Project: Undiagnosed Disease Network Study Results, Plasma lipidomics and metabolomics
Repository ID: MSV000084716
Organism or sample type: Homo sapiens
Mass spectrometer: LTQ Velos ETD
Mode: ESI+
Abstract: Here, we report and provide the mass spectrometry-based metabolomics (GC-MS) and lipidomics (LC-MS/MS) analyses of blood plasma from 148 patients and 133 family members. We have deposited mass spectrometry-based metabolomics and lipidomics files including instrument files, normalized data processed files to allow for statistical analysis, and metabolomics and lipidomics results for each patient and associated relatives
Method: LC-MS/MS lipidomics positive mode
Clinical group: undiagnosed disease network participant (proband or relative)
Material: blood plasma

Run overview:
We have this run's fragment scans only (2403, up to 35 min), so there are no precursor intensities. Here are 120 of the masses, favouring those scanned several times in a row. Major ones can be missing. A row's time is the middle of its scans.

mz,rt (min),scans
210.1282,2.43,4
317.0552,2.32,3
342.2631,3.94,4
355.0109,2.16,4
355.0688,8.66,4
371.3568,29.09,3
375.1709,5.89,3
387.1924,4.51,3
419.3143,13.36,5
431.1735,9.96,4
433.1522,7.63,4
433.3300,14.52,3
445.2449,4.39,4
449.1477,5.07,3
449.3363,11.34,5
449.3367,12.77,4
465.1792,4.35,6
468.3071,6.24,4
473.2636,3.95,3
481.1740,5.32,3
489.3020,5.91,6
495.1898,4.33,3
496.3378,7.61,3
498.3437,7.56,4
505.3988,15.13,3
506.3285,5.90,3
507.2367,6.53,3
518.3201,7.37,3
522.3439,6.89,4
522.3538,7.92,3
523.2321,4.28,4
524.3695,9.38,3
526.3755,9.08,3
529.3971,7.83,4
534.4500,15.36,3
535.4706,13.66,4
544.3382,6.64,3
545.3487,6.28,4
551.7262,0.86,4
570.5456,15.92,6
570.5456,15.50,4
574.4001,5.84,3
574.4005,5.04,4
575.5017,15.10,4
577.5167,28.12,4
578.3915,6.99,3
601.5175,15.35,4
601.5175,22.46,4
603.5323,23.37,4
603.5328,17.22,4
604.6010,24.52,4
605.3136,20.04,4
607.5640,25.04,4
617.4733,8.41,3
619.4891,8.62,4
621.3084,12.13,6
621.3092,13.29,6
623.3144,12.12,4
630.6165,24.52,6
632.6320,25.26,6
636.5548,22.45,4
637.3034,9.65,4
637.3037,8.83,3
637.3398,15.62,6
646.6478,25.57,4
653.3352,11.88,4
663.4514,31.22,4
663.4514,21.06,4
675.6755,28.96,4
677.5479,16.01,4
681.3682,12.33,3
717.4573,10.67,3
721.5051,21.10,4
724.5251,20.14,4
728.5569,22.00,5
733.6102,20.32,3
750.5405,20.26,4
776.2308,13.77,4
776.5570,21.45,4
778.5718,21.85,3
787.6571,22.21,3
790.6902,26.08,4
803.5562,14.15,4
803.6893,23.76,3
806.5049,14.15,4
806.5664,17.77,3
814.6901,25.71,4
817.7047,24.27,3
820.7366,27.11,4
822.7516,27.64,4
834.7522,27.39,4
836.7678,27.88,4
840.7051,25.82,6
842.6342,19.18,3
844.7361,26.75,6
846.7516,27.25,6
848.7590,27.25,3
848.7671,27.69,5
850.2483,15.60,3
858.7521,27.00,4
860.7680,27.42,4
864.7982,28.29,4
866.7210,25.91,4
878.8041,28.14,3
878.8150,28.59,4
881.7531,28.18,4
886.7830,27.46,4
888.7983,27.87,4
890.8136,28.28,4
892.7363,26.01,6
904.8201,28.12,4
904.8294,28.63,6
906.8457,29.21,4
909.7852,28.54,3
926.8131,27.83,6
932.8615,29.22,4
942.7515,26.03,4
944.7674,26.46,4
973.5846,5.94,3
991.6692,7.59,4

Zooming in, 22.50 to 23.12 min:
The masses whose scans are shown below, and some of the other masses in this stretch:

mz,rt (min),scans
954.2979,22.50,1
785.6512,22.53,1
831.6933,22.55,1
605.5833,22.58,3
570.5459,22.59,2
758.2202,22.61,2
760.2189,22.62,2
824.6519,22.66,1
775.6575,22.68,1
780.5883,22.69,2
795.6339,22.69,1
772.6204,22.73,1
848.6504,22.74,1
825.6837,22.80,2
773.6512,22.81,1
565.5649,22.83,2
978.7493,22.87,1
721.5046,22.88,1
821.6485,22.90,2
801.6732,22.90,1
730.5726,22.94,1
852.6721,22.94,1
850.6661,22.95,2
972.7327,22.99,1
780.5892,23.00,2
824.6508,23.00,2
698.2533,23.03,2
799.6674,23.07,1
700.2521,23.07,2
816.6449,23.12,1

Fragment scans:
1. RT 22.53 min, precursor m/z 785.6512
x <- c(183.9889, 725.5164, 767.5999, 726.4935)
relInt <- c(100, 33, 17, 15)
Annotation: Best ion formula, uncertain: C45H90N2O6P+. This scan alone may not settle the call.

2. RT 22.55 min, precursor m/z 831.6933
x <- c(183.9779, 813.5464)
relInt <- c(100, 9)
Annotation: Best ion formula, uncertain: C47H96N2O7P+. This scan alone may not settle the call.

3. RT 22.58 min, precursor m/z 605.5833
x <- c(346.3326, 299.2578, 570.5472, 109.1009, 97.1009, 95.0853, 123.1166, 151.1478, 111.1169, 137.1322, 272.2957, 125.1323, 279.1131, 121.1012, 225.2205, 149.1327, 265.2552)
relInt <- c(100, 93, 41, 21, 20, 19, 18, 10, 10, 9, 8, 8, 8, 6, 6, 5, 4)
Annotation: Neutral losses: H2O + NH3 to 570.5472. Low-mass fragments fit 151.1478 C11H19+, 137.1322 C10H17+, 125.1323 C9H17+, 123.1166 C9H15+, 121.1012 C9H13+, 111.1169 C8H15+, 109.1009 C8H13+, 97.1009 C7H13+, 95.0853 C7H11+.

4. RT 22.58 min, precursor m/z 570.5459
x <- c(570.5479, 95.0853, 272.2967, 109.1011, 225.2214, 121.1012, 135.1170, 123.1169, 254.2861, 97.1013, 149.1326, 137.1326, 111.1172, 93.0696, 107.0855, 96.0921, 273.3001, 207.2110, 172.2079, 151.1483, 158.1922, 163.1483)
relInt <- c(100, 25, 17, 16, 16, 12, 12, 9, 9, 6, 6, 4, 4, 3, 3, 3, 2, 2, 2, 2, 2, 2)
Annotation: Best ion formula, uncertain: C35H72NO4+. This scan alone may not settle the call.
Peaks: 93.0696 C7H9+ | 95.0853 C7H11+ | 97.1013 C7H13+ | 107.0855 C8H11+ | 109.1011 C8H13+ | 111.1172 C8H15+ | 121.1012 C9H13+ | 123.1169 C9H15+ | 135.1170 C10H15+ | 137.1326 C10H17+ | 149.1326 C11H17+ | 151.1483 C11H19+ | 163.1483 C12H19+ | 207.2110 C15H27+ | 225.2214 C15H29O+ | 570.5479 C35H72NO4+ (precursor)

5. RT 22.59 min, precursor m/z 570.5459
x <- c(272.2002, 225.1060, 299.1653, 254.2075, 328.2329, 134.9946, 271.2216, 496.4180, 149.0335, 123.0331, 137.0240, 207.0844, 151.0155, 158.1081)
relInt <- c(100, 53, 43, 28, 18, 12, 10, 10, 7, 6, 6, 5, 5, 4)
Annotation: Best ion formula, uncertain: C35H72NO4+. This scan alone may not settle the call.

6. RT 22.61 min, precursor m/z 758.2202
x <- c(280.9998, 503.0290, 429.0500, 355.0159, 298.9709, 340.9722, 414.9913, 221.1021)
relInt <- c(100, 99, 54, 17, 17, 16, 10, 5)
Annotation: Likely siloxane background ion. This scan alone may not settle the call.

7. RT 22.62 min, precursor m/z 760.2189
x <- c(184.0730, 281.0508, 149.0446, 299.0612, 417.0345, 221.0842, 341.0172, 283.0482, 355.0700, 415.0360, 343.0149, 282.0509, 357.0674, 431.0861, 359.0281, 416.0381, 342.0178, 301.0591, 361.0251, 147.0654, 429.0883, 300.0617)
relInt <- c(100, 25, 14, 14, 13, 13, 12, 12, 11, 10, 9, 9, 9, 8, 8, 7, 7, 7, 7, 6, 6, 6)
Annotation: Low-mass fragments fit 149.0446 C5H9O5+, 147.0654 C6H11O4+.

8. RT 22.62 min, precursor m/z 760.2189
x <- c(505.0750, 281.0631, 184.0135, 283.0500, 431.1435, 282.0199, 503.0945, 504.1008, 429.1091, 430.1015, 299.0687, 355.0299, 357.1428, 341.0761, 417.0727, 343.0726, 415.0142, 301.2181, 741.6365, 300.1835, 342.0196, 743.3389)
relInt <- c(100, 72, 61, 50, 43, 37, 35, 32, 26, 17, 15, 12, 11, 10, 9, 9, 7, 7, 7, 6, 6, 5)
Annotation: Likely siloxane background ion. This scan alone may not settle the call.

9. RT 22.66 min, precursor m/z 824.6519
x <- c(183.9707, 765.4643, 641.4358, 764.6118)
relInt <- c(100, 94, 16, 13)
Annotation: Best ion formula, uncertain: C48H91NO7P+. This scan alone may not settle the call. Much of the strong signal is not assigned to this ion.

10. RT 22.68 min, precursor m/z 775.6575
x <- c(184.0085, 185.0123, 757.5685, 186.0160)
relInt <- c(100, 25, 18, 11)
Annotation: Best ion formula, uncertain: C44H90N2O6P+. What was isolated is the M+2 isotope of that ion.

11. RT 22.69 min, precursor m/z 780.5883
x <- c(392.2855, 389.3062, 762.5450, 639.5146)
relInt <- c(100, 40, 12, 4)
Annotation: Best ion formula, uncertain: C45H83NO7P+. This scan alone may not settle the call.

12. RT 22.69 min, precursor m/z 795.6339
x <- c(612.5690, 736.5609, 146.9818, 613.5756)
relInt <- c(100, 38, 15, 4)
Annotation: C44H89N2NaO6P+; most likely C44H89N2O6P as [M+Na]+. No structure assigned.
Peaks: 146.9818 C2H5NaO4P+ | 736.5609 C41H80NNaO6P+ loss of C3H9N

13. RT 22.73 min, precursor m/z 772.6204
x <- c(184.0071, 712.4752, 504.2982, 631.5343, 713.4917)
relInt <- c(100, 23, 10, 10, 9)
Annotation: Best ion formula, uncertain: C44H87NO7P+. This scan alone may not settle the call.

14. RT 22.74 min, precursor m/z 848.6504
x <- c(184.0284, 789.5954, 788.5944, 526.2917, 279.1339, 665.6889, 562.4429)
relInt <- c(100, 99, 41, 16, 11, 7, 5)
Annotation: C50H91NO7P+; most likely C50H90NO7P as [M+H]+. No structure assigned. This scan alone may not settle the call.
Peaks: 184.0284 C8H9O3P+• | 526.2917 C27H45NO7P+ | 788.5944 C47H83NO6P+ loss of C3H8O

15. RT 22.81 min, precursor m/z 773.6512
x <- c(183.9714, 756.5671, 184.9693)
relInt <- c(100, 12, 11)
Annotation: Best ion formula, uncertain: C44H90N2O6P+. Much of the strong signal is not assigned to this ion.

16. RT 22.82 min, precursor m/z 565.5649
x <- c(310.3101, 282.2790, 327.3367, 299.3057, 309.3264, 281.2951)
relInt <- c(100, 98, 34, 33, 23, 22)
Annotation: Likely N-[2-(hexadecanoylamino)ethyl]octadecanamide, CCCCCCCCCCCCCCCCCC(=O)NCCNC(=O)CCCCCCCCCCCCCCC or a close isomer (C36H72N2O2, [M+H]+). Class: Fatty Acyls.
Peaks: 281.2951 C18H37N2+ | 282.2790 C18H36NO+ | 299.3057 C18H39N2O+ | 309.3264 C20H41N2+ | 310.3101 C20H40NO+ | 327.3367 C20H43N2O+

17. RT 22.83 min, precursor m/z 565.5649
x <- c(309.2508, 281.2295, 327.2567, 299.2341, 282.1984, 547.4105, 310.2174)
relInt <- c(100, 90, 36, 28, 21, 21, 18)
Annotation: Ion formula C36H73N2O2+; adduct and structure open. This scan alone may not settle the call.

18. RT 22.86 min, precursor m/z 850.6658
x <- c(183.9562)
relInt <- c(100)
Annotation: Likely the lipid PC 42:3 (C50H94NO8P, [M+H-H2O]+).

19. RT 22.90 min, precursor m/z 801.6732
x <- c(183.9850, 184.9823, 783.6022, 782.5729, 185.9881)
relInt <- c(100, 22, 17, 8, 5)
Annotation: Best ion formula, uncertain: C46H92N2O6P+. What was isolated is the M+2 isotope of that ion.

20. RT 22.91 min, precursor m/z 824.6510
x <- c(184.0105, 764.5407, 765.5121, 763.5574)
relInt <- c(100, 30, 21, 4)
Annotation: Best ion formula, uncertain: C48H91NO7P+. This scan alone may not settle the call. Much of the strong signal is not assigned to this ion.

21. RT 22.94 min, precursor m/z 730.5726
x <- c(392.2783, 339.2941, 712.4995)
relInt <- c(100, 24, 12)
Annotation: Ion formula C41H81NO7P+; adduct and structure open. Class: Glycerophospholipids.
Peaks: 392.2783 C23H38NO4+

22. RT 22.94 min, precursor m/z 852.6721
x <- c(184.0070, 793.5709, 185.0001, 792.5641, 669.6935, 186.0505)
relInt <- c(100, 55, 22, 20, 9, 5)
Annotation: Tentatively the lipid PC 42:3 (C50H94NO8P, [M+H-H2O]+). What was isolated is the M+2 isotope of that ion.

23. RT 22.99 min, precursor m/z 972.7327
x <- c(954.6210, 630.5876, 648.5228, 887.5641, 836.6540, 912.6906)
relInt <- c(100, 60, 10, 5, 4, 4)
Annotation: Best ion formula, uncertain: C54H102NO13+. This scan alone may not settle the call. Much of the strong signal is not assigned to this ion.

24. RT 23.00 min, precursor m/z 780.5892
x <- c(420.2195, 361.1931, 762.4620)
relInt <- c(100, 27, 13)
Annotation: Ion formula C45H83NO7P+; adduct and structure open. Class: Glycerophospholipids. This scan alone may not settle the call.
Peaks: 361.1931 C21H30O3P+

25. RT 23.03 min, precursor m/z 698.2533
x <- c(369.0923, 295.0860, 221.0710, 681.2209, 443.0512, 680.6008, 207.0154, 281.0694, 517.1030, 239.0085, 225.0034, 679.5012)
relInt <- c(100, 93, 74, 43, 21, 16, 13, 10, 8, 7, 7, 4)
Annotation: Likely siloxane background ion. This scan alone may not settle the call.

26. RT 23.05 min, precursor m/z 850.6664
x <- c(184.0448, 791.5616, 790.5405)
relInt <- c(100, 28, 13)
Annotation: Best ion formula, uncertain: C50H93NO7P+. This scan alone may not settle the call.

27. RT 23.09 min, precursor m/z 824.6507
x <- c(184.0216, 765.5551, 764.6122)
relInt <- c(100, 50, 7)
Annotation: Best ion formula, uncertain: C48H91NO7P+. This scan alone may not settle the call. Much of the strong signal is not assigned to this ion.

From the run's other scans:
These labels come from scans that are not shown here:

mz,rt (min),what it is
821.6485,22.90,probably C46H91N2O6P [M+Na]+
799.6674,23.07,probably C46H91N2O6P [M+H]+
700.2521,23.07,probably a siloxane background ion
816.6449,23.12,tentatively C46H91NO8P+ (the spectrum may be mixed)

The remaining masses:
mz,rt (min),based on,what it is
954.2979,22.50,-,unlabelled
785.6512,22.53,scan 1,tentatively C45H90N2O6P+
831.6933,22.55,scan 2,tentatively C47H96N2O7P+
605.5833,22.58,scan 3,unlabelled
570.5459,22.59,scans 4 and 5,tentatively C35H72NO4+
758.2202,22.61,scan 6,probably a siloxane background ion
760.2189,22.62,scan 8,probably a siloxane background ion
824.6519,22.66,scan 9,tentatively C48H91NO7P+ (the spectrum may be mixed)
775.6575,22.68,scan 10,perhaps an isotope peak of C44H90N2O6P+
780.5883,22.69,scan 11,tentatively C45H83NO7P+
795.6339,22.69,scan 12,probably C44H89N2O6P [M+Na]+
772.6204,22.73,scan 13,tentatively C44H87NO7P+
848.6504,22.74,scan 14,probably C50H90NO7P [M+H]+
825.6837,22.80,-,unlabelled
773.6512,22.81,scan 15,tentatively C44H90N2O6P+ (the spectrum may be mixed)
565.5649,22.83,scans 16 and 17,"likely N-[2-(hexadecanoylamino)ethyl]octadecanamide or an isomer, C36H72N2O2 [M+H]+, usually a lab contaminant"
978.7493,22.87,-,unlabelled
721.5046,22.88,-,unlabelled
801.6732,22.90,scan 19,perhaps an isotope peak of C46H92N2O6P+
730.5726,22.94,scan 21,C41H81NO7P+
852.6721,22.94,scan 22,perhaps an isotope peak of C50H93NO7P+
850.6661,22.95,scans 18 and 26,"likely PC 42:3, C50H94NO8P [M+H-H2O]+"
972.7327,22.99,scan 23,tentatively C54H102NO13+ (the spectrum may be mixed)
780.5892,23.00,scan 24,probably C45H83NO7P+
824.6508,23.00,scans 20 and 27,tentatively C48H91NO7P+ (the spectrum may be mixed)
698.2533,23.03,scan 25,probably a siloxane background ion